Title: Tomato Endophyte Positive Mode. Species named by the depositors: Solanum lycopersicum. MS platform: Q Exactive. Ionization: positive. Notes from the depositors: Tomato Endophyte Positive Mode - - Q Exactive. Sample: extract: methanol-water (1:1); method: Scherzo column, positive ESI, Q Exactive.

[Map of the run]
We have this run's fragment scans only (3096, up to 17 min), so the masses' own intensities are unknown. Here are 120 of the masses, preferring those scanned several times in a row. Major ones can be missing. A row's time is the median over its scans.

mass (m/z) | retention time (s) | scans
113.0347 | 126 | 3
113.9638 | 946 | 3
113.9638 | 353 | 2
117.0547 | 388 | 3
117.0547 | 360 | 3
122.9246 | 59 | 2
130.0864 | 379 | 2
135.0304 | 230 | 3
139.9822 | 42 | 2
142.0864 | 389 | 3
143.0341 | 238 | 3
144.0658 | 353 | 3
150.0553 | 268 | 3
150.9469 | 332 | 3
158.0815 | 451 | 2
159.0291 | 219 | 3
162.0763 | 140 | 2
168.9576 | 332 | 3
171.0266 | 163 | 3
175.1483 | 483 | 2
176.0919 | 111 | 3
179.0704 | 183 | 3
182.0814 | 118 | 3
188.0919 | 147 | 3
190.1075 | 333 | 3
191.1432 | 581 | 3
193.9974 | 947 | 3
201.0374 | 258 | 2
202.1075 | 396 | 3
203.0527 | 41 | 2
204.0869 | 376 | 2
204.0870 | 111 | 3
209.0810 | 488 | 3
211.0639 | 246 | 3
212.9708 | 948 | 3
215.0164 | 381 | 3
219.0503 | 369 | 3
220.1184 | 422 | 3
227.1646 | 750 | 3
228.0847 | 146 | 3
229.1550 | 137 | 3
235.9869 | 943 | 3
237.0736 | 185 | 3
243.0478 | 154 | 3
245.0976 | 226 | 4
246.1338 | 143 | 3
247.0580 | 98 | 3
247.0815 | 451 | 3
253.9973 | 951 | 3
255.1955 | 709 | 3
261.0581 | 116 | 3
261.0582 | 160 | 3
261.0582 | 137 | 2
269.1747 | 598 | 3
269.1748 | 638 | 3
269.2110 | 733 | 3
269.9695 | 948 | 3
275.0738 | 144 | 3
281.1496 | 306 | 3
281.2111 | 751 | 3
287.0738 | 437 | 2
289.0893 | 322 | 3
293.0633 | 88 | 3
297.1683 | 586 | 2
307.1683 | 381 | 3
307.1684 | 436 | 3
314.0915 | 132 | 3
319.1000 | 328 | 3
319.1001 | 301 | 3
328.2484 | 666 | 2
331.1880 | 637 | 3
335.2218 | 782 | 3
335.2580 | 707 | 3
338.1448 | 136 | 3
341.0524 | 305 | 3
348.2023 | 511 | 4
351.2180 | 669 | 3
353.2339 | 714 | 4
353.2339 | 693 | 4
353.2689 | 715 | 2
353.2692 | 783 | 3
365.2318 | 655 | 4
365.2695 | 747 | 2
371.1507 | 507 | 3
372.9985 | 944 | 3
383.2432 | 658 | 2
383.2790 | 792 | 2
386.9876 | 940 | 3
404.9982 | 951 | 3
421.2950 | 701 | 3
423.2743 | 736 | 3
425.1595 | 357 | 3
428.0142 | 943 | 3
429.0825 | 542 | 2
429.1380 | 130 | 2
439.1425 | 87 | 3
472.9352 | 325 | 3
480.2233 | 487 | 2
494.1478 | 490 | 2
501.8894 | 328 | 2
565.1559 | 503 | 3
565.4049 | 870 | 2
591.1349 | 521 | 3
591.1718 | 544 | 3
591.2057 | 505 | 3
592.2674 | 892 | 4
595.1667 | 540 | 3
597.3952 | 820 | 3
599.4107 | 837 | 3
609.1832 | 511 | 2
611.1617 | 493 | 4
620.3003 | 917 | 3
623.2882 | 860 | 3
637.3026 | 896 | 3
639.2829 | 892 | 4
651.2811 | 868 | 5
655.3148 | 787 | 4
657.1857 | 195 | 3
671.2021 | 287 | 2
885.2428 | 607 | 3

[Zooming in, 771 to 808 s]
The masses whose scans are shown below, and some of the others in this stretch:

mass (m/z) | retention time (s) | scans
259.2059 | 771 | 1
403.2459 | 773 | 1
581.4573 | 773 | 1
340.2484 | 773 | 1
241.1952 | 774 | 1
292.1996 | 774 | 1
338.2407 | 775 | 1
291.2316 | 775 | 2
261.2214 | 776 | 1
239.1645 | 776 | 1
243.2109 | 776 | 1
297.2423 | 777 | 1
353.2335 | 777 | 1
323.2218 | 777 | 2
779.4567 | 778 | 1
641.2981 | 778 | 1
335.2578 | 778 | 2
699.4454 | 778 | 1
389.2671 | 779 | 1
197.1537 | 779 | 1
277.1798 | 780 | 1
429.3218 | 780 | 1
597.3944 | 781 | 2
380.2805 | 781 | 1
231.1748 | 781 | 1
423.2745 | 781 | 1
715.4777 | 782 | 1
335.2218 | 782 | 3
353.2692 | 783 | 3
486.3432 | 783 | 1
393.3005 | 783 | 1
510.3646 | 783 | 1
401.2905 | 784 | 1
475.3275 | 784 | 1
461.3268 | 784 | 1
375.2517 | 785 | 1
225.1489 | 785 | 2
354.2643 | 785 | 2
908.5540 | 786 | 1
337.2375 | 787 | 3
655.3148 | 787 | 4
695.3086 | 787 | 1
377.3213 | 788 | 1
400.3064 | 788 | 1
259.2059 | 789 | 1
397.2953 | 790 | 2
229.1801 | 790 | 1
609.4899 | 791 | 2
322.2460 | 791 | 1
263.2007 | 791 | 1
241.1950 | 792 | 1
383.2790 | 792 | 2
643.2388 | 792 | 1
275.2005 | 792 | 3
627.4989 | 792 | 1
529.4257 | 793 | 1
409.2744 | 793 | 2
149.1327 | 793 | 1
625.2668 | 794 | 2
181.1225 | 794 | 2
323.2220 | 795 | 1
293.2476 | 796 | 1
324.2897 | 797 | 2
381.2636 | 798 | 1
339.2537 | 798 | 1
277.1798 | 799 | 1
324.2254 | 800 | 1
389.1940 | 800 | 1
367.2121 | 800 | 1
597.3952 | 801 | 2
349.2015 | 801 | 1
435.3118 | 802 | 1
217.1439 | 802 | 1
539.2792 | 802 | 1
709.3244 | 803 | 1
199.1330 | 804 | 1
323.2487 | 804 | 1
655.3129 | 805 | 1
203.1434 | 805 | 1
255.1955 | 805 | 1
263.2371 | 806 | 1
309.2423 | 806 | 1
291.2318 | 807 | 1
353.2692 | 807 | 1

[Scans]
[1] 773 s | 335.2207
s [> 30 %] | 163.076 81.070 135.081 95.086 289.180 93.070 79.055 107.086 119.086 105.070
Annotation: Ion formula C18H32NaO4+; adduct and structure open.
Fragment ions: 163.076 = C10H11O2+; 135.081 = C9H11O+; 119.086 = C9H11+; 107.086 = C8H11+; 105.070 = C8H9+; 95.086 = C7H11+; 93.070 = C7H9+; 81.070 = C6H9+; 79.055 = C6H7+

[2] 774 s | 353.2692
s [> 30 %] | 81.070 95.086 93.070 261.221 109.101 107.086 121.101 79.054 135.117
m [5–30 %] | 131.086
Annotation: A weak lead: MG 18:3, C21H36O4, [M+H]+.
Fragment ions: 261.221 = C18H29O+ (C3H8O3 lost); 135.117 = C10H15+; 131.086 = C10H11+; 121.101 = C9H13+; 109.101 = C8H13+; 107.086 = C8H11+; 95.086 = C7H11+; 93.070 = C7H9+; 81.070 = C6H9+; 79.054 = C6H7+

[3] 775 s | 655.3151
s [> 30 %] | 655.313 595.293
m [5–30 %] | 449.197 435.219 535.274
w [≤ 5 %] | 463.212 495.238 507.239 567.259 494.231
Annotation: Mass differences fit C2H4O2 to 595.293. No confident formula. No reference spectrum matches.

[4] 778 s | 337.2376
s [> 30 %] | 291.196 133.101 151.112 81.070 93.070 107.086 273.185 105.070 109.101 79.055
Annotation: Ion formula C20H33O4+; adduct and structure open.
Fragment ions: 291.196 = C18H27O3+ (C2H6O lost); 273.185 = C18H25O2+; 151.112 = C10H15O+; 133.101 = C10H13+; 109.101 = C8H13+; 107.086 = C8H11+; 105.070 = C8H9+; 93.070 = C7H9+; 81.070 = C6H9+; 79.055 = C6H7+

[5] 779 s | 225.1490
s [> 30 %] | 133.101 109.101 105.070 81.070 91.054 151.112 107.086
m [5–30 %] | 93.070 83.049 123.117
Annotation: C13H21O3+; most likely C13H20O3 as [M+H]+. No structure assigned.
Fragment ions: 151.112 = C10H15O+ (C3H6O2 lost); 133.101 = C10H13+ (C3H8O3 lost); 123.117 = C9H15+; 109.101 = C8H13+; 107.086 = C8H11+; 105.070 = C8H9+; 93.070 = C7H9+; 91.054 = C7H7+; 83.049 = C5H7O+; 81.070 = C6H9+

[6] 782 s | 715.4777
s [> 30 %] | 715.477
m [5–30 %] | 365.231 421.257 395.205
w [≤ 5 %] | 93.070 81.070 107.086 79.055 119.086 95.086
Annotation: Best ion formula, uncertain: C40H68NaO9+. A better scan would help confirm this.
Fragment ions: 715.477 = precursor; 421.257 = C22H38NaO6+; 395.205 = C19H32NaO7+; 365.231 = C19H34NaO5+; 119.086 = C9H11+; 107.086 = C8H11+; 95.086 = C7H11+; 93.070 = C7H9+; 81.070 = C6H9+; 79.055 = C6H7+

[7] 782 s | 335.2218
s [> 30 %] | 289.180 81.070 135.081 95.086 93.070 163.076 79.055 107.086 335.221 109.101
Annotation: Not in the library, but it fragments like 5-(1,2,4a,5-tetramethyl-7-oxo-3,4,8,8a-tetrahydro-2H-naphthalen-1-yl)-3-methylpentanoic acid (CC1=CC(=O)CC2C1(C)CCC(C)C2(C)CCC(C)CC(=O)O) offset by +13.9793 = +O -H2. 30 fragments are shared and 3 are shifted. Likely C20H30O4, observed as [M+H]+. The link is tentative.
Fragment ions: 335.221 = precursor; 163.076 = C10H11O2+; 135.081 = C9H11O+; 109.101 = C8H13+; 107.086 = C8H11+; 95.086 = C7H11+; 93.070 = C7H9+; 81.070 = C6H9+; 79.055 = C6H7+

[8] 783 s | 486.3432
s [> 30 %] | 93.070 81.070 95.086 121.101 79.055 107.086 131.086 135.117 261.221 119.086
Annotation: C26H48NO7+; most likely C26H44O7 as [M+NH4]+. No structure assigned.
Fragment ions: 261.221 = C18H29O+; 135.117 = C10H15+; 131.086 = C10H11+; 121.101 = C9H13+; 119.086 = C9H11+; 107.086 = C8H11+; 95.086 = C7H11+; 93.070 = C7H9+; 81.070 = C6H9+; 79.055 = C6H7+
Possible structures for C26H44O7 [M+NH4]+ (probability): CCC=CCC=CCC=CCCCCCCCC(=O)OCC1OC(OCC)C(O)C(O)C1O 48%; none of these 52%

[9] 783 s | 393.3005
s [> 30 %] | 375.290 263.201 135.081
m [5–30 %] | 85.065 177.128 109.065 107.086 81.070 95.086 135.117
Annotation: Best ion formula, uncertain: C24H41O4+.
Fragment ions: 375.290 = C24H39O3+ (H2O lost); 263.201 = C17H27O2+; 177.128 = C12H17O+; 135.117 = C10H15+; 135.081 = C9H11O+; 109.065 = C7H9O+; 107.086 = C8H11+; 95.086 = C7H11+; 85.065 = C5H9O+; 81.070 = C6H9+

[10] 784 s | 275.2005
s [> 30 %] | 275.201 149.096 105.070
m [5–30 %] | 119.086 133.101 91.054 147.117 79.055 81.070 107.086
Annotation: Ion formula C18H27O2+; adduct and structure open. Likely class: Fatty Acyls.
Fragment ions: 275.201 = precursor; 149.096 = C10H13O+; 147.117 = C11H15+; 133.101 = C10H13+; 119.086 = C9H11+; 107.086 = C8H11+; 105.070 = C8H9+; 91.054 = C7H7+; 81.070 = C6H9+; 79.055 = C6H7+

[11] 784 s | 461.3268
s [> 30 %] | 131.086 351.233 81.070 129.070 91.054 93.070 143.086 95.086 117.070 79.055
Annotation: Best ion formula, uncertain: C28H45O5+.
Fragment ions: 143.086 = C11H11+; 131.086 = C10H11+; 129.070 = C10H9+; 117.070 = C9H9+; 95.086 = C7H11+; 93.070 = C7H9+; 91.054 = C7H7+; 81.070 = C6H9+; 79.055 = C6H7+

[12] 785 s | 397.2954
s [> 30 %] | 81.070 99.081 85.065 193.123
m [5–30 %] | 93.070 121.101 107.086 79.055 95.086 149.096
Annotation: Best ion formula, uncertain: C23H41O5+.
Fragment ions: 193.123 = C12H17O2+; 149.096 = C10H13O+; 121.101 = C9H13+; 107.086 = C8H11+; 99.081 = C6H11O+; 95.086 = C7H11+; 93.070 = C7H9+; 85.065 = C5H9O+; 81.070 = C6H9+; 79.055 = C6H7+

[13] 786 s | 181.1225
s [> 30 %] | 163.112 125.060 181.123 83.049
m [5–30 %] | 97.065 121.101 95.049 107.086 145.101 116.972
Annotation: C11H17O2+; most likely C11H16O2 as [M+H]+. No structure assigned.
Fragment ions: 181.123 = precursor; 163.112 = C11H15O+ (H2O lost); 145.101 = C11H13+ (2 H2O lost); 125.060 = C7H9O2+ (C4H8 lost); 121.101 = C9H13+ (C2H4O2 lost); 107.086 = C8H11+ (C3H6O2 lost); 97.065 = C6H9O+ (C5H8O lost); 95.049 = C6H7O+ (C5H10O lost); 83.049 = C5H7O+ (C6H10O lost)
Possible structures for C11H16O2 [M+H]+ (probability): 3-methyl-1-(7-oxabicyclo[2.2.1]heptan-2-yl)but-2-en-1-one, CC(C)=CC(=O)C1CC2CCC1O2 10%; 2,2-dimethyl-5,6,7,8-tetrahydro-3H-chromen-4-one, CC1(C)CC(=O)C2=C(CCCC2)O1 6%; CC(C)=CC(=O)CC1CCCC1=O (in silico) 3%; none of these 81%

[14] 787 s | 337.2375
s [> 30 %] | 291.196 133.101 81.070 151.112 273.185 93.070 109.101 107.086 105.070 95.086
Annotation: Ion formula C20H33O4+; adduct and structure open.
Fragment ions: 291.196 = C18H27O3+ (C2H6O lost); 273.185 = C18H25O2+; 151.112 = C10H15O+; 133.101 = C10H13+; 109.101 = C8H13+; 107.086 = C8H11+; 105.070 = C8H9+; 95.086 = C7H11+; 93.070 = C7H9+; 81.070 = C6H9+

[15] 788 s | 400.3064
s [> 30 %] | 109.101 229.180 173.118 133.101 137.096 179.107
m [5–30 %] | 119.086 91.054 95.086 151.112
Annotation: Best ion formula, uncertain: C22H42NO5+. Another ion of the same compound would help confirm this.
Fragment ions: 229.180 = C13H25O3+; 179.107 = C11H15O2+; 173.118 = C9H17O3+; 151.112 = C10H15O+; 137.096 = C9H13O+; 133.101 = C10H13+; 119.086 = C9H11+; 109.101 = C8H13+; 95.086 = C7H11+; 91.054 = C7H7+

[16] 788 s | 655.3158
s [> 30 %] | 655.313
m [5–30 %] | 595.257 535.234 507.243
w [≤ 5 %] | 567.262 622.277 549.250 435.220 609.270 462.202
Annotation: No confident formula. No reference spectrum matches.

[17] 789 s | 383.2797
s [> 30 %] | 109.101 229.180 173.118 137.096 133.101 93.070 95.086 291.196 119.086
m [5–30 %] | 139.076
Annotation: C22H39O5+; most likely C22H38O5 as [M+H]+. No structure assigned.
Fragment ions: 229.180 = C13H25O3+; 173.118 = C9H17O3+; 139.076 = C8H11O2+; 137.096 = C9H13O+; 133.101 = C10H13+; 119.086 = C9H11+; 109.101 = C8H13+; 95.086 = C7H11+; 93.070 = C7H9+

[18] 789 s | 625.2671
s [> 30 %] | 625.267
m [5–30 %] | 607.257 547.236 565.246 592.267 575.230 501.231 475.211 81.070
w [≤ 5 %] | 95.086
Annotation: Best ion formula, uncertain: C35H37N4O7+. Likely class: Tetrapyrroles and derivatives.
Fragment ions: 625.267 = precursor; 607.257 = C35H35N4O6+ (H2O lost); 575.230 = C34H31N4O5+; 565.246 = C33H33N4O5+ (C2H4O2 lost); 547.236 = C33H31N4O4+ (C2H6O3 lost); 95.086 = C7H11+; 81.070 = C6H9+

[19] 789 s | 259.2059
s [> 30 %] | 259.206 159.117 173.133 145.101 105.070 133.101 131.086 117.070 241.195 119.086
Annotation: Ion formula C18H27O+; adduct and structure open. Likely class: Fatty Acyls.
Fragment ions: 259.206 = precursor; 241.195 = C18H25+ (H2O lost); 173.133 = C13H17+ (C5H10O lost); 159.117 = C12H15+; 145.101 = C11H13+; 133.101 = C10H13+; 131.086 = C10H11+; 119.086 = C9H11+; 117.070 = C9H9+; 105.070 = C8H9+

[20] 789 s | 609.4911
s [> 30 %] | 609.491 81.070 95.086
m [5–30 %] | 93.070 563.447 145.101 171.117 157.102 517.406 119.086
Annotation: Best ion formula, uncertain: C40H65O4+. A better scan would help confirm this.
Fragment ions: 609.491 = precursor; 563.447 = C38H59O3+ (C2H6O lost); 171.117 = C13H15+; 157.102 = C12H13+; 145.101 = C11H13+; 119.086 = C9H11+; 95.086 = C7H11+; 93.070 = C7H9+; 81.070 = C6H9+

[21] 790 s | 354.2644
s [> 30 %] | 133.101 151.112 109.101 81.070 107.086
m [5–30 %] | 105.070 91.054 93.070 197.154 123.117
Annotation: Ion formula C20H36NO4+; adduct and structure open. Likely class: Fatty Acyls.
Fragment ions: 197.154 = C12H21O2+; 151.112 = C10H15O+; 133.101 = C10H13+; 123.117 = C9H15+; 109.101 = C8H13+; 107.086 = C8H11+; 105.070 = C8H9+; 93.070 = C7H9+; 91.054 = C7H7+; 81.070 = C6H9+

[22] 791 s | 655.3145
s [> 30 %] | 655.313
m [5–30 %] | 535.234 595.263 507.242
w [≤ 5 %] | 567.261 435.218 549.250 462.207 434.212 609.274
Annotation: Mass differences fit C2H6O to 609.274. No confident formula. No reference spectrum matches.

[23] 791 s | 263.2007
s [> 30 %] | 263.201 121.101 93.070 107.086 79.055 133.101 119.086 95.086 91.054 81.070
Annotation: Ion formula C17H27O2+; adduct and structure open.
Fragment ions: 263.201 = precursor; 133.101 = C10H13+; 121.101 = C9H13+; 119.086 = C9H11+; 107.086 = C8H11+; 95.086 = C7H11+; 93.070 = C7H9+; 91.054 = C7H7+; 81.070 = C6H9+; 79.055 = C6H7+

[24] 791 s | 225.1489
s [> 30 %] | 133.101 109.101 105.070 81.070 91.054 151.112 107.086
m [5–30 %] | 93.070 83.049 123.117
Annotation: C13H21O3+; most likely C13H20O3 as [M+H]+. No structure assigned.
Fragment ions: 151.112 = C10H15O+ (C3H6O2 lost); 133.101 = C10H13+ (C3H8O3 lost); 123.117 = C9H15+; 109.101 = C8H13+; 107.086 = C8H11+; 105.070 = C8H9+; 93.070 = C7H9+; 91.054 = C7H7+; 83.049 = C5H7O+; 81.070 = C6H9+

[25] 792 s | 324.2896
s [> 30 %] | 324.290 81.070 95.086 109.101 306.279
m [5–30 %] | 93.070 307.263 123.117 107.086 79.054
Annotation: C20H38NO2+; most likely C20H37NO2 as [M+H]+. No structure assigned.
Fragment ions: 324.290 = precursor; 307.263 = C20H35O2+ (NH3 lost); 306.279 = C20H36NO+ (H2O lost); 123.117 = C9H15+; 109.101 = C8H13+; 107.086 = C8H11+; 95.086 = C7H11+; 93.070 = C7H9+; 81.070 = C6H9+; 79.054 = C6H7+

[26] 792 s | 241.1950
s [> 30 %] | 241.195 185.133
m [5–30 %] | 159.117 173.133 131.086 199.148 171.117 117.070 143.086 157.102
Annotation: Ion formula C18H25+; adduct and structure open.
Fragment ions: 241.195 = precursor; 199.148 = C15H19+ (C3H6 lost); 185.133 = C14H17+ (C4H8 lost); 173.133 = C13H17+ (C5H8 lost); 171.117 = C13H15+ (C5H10 lost); 159.117 = C12H15+ (C6H10 lost); 157.102 = C12H13+ (C6H12 lost); 143.086 = C11H11+ (C7H14 lost); 131.086 = C10H11+; 117.070 = C9H9+

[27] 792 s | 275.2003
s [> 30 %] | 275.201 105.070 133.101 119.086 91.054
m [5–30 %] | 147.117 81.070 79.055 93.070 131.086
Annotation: Ion formula C18H27O2+; adduct and structure open. Likely class: Fatty Acyls.
Fragment ions: 275.201 = precursor; 147.117 = C11H15+; 133.101 = C10H13+; 131.086 = C10H11+; 119.086 = C9H11+; 105.070 = C8H9+; 93.070 = C7H9+; 91.054 = C7H7+; 81.070 = C6H9+; 79.055 = C6H7+

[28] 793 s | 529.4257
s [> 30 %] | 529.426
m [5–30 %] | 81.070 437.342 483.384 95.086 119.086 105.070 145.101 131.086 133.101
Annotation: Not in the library, but it fragments like Eburicoic acid (C=C(CCC(C(=O)O)C1CCC2(C)C3=C(CCC12C)C1(C)CCC(O)C(C)(C)C1CC3)C(C)C) offset by +58.0419 = +C3H6O. (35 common, 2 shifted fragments) So [M+H]+ of C34H56O4. The scaffold is a hypothesis.
Fragment ions: 529.426 = precursor; 145.101 = C11H13+; 133.101 = C10H13+; 131.086 = C10H11+; 119.086 = C9H11+; 105.070 = C8H9+; 95.086 = C7H11+; 81.070 = C6H9+

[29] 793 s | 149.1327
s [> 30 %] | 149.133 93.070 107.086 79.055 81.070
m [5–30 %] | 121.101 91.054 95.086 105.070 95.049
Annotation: Ion formula C11H17+; adduct and structure open.
Fragment ions: 149.133 = precursor; 121.101 = C9H13+ (C2H4 lost); 107.086 = C8H11+ (C3H6 lost); 105.070 = C8H9+ (C3H8 lost); 95.086 = C7H11+ (C4H6 lost); 93.070 = C7H9+ (C4H8 lost); 91.054 = C7H7+ (C4H10 lost); 81.070 = C6H9+ (C5H8 lost); 79.055 = C6H7+ (C5H10 lost)

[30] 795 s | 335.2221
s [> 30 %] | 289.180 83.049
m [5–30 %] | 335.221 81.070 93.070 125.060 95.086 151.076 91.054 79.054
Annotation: Ion formula C20H31O4+; adduct and structure open.
Fragment ions: 335.221 = precursor; 289.180 = C18H25O3+ (C2H6O lost); 151.076 = C9H11O2+; 125.060 = C7H9O2+; 95.086 = C7H11+; 93.070 = C7H9+; 91.054 = C7H7+; 83.049 = C5H7O+; 81.070 = C6H9+; 79.054 = C6H7+

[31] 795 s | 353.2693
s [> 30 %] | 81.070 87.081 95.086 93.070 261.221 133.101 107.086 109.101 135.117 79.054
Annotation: C21H37O4+; most likely C21H36O4 as [M+H]+. No structure assigned.
Fragment ions: 261.221 = C18H29O+ (C3H8O3 lost); 135.117 = C10H15+; 133.101 = C10H13+; 109.101 = C8H13+; 107.086 = C8H11+; 95.086 = C7H11+; 93.070 = C7H9+; 87.081 = C5H11O+; 81.070 = C6H9+; 79.054 = C6H7+

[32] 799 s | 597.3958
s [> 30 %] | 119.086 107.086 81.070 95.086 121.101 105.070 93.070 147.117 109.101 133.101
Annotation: Ranked ion formulas (unconfirmed): C40H53O4+, score 0.63. The first would be C40H52O4 as [M+H]+. Assuming C40H53O4+: assigned ions: 147.117 C11H15+, 133.101 C10H13+, 121.101 C9H13+, 119.086 C9H11+, 109.101 C8H13+, 107.086 C8H11+, 105.070 C8H9+, 95.086 C7H11+, 93.070 C7H9+, 81.070 C6H9+. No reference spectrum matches.

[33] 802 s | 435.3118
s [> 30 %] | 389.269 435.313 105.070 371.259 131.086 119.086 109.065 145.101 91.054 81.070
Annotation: Ion formula C26H43O5+; adduct and structure open.
Fragment ions: 435.313 = precursor; 389.269 = C24H37O4+ (C2H6O lost); 371.259 = C24H35O3+; 145.101 = C11H13+; 131.086 = C10H11+; 119.086 = C9H11+; 109.065 = C7H9O+; 105.070 = C8H9+; 91.054 = C7H7+; 81.070 = C6H9+

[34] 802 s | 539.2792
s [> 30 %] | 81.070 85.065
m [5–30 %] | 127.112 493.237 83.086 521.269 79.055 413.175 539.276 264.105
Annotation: Best ion formula, uncertain: C27H43N2O7S+.
Fragment ions: 539.276 = precursor; 521.269 = C27H41N2O6S+ (H2O lost); 493.237 = C25H37N2O6S+ (C2H6O lost); 413.175 = C19H29N2O6S+; 264.105 = C14H18NO2S+; 127.112 = C8H15O+; 85.065 = C5H9O+; 83.086 = C6H11+; 81.070 = C6H9+; 79.055 = C6H7+

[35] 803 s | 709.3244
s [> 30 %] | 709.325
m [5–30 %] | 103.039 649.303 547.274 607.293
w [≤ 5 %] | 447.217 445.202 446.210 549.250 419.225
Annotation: Mass differences fit C2H4O2 to 649.303. Small ions: 103.039 C4H7O3+. No confident formula. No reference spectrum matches.

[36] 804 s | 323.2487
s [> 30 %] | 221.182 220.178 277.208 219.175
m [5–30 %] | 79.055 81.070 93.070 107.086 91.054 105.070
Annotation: Mass differences fit C2H6O to 277.208. Small ions: 107.086 C8H11+, 105.070 C8H9+, 93.070 C7H9+, 91.054 C7H7+, 81.070 C6H9+, 79.055 C6H7+. Often a marker: 91.054 (benzyl or tropylium); isomers are possible. No confident formula. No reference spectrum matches.

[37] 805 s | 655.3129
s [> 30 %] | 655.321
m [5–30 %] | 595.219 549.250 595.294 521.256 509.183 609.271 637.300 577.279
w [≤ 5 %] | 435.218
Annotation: Mass differences fit C2H6O to 609.271. No confident formula. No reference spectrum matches.

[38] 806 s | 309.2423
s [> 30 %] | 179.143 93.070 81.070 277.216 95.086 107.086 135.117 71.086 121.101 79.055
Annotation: A weak lead: FA 18:3;O methyl ester, C19H32O3, [M+H]+.
Fragment ions: 277.216 = C18H29O2+ (CH4O lost); 179.143 = C12H19O+; 135.117 = C10H15+; 121.101 = C9H13+; 107.086 = C8H11+; 95.086 = C7H11+; 93.070 = C7H9+; 81.070 = C6H9+; 79.055 = C6H7+; 71.086 = C5H11+

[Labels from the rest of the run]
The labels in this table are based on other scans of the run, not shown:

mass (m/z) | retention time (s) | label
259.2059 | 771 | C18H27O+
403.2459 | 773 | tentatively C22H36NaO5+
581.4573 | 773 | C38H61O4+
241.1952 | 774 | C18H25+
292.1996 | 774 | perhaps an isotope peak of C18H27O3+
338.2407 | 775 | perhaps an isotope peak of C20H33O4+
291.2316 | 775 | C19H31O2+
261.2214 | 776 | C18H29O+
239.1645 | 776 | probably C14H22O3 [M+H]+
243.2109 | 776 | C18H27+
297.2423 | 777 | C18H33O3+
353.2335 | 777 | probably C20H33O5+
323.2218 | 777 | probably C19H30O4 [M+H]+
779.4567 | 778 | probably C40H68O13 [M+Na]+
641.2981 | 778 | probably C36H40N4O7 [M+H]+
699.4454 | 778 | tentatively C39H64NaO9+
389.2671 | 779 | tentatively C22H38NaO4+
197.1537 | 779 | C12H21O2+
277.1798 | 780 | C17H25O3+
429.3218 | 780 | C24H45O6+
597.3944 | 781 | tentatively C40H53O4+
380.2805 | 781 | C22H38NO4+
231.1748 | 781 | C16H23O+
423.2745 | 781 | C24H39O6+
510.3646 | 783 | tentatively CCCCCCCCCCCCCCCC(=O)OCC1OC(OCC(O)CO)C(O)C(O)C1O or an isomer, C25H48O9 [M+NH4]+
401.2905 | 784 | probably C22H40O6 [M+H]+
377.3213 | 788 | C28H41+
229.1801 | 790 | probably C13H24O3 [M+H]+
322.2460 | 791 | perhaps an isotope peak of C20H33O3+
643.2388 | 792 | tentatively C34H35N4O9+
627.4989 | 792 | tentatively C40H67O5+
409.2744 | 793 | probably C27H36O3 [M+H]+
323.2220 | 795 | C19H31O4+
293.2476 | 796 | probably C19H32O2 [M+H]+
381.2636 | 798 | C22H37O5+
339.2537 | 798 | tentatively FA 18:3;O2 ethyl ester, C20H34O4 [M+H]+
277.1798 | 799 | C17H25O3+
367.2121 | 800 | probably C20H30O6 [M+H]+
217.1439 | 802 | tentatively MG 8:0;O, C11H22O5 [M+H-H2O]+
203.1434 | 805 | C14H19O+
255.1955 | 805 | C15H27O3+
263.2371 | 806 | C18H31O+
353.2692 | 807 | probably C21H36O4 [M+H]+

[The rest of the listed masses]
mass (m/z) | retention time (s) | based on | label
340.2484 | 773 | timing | probably [M+NH4]+ of the molecule that gives 323.2218 (C19H30O4)
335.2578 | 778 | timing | probably [M+H-H2O]+ of the molecule that gives 353.2692 (tentatively MG 18:3)
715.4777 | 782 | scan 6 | tentatively C40H68NaO9+
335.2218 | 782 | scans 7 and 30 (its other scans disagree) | probably C20H30O4 [M+H]+
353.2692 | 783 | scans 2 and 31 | tentatively MG 18:3, C21H36O4 [M+H]+
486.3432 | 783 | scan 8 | probably C26H44O7 [M+NH4]+
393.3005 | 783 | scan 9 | tentatively C24H41O4+
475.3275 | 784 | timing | probably [M+H-H2O]+ of the molecule that gives 510.3646 (C25H48O9)
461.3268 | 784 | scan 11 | tentatively C28H45O5+
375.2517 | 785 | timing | probably [M+Na]+ of the molecule that gives 353.2692 (tentatively MG 18:3)
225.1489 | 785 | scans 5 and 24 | probably C13H20O3 [M+H]+
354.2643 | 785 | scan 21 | C20H36NO4+
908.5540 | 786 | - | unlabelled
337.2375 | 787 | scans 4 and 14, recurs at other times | C20H33O4+ (perhaps background, or a peak's tail)
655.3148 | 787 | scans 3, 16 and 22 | unlabelled
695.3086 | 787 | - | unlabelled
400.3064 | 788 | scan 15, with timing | probably [M+NH4]+ of the molecule that gives 383.2790 (C22H38O5)
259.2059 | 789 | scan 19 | C18H27O+
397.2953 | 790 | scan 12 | tentatively C23H41O5+
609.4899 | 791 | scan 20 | tentatively C40H65O4+
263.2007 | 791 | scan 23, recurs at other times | C17H27O2+ (perhaps background, or a peak's tail)
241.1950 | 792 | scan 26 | C18H25+
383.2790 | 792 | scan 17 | probably C22H38O5 [M+H]+
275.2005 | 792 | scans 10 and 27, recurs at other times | C18H27O2+ (perhaps background, or a peak's tail)
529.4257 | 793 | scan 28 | probably C34H56O4 [M+H]+
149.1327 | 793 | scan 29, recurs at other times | C11H17+ (perhaps background, or a peak's tail)
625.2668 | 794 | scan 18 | tentatively C35H37N4O7+
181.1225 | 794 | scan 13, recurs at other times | probably C11H16O2 [M+H]+ (perhaps background, or a peak's tail)
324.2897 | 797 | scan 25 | probably C20H37NO2 [M+H]+
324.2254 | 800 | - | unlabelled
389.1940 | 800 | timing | probably [M+Na]+ of the molecule that gives 367.2121 (C20H30O6)
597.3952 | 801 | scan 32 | unlabelled
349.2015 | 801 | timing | probably [M+H-H2O]+ of the molecule that gives 367.2121 (C20H30O6)
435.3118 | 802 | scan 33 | C26H43O5+
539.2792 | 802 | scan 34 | tentatively C27H43N2O7S+
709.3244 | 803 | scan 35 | unlabelled
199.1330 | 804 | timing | probably [M+H-2H2O]+ of the molecule that gives 217.1439 (tentatively MG 8:0;O)
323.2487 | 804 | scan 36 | unlabelled
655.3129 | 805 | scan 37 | unlabelled
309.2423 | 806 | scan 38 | tentatively FA 18:3;O methyl ester, C19H32O3 [M+H]+
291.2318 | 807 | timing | probably [M+H-H2O]+ of the molecule that gives 309.2423 (tentatively FA 18:3;O methyl ester)

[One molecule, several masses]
- At 777 s, 2 masses probably come from one molecule, C19H30O4: 323.2218 [M+H]+ and 340.2484 [M+NH4]+.
- At 783 s, 3 masses probably come from one molecule, tentatively MG 18:3 (C21H36O4): 353.2692 [M+H]+, 375.2517 [M+Na]+ and 335.2578 [M+H-H2O]+.
- At 783 s, 2 masses probably come from one molecule, tentatively CCCCCCCCCCCCCCCC(=O)OCC1OC(OCC(O)CO)C(O)C(O)C1O or an isomer (C25H48O9): 510.3646 [M+NH4]+ and 475.3275 [M+H-H2O]+.
- At 792 s, 2 masses probably come from one molecule, C22H38O5: 383.2790 [M+H]+ and 400.3064 [M+NH4]+.
- At 800 s, 3 masses probably come from one molecule, C20H30O6: 367.2121 [M+H]+, 389.1940 [M+Na]+ and 349.2015 [M+H-H2O]+.
- At 802 s, 2 masses probably come from one molecule, tentatively MG 8:0;O (C11H22O5): 217.1439 [M+H-H2O]+ and 199.1330 [M+H-2H2O]+.
- At 806 s, 2 masses probably come from one molecule, tentatively FA 18:3;O methyl ester (C19H32O3): 309.2423 [M+H]+ and 291.2318 [M+H-H2O]+.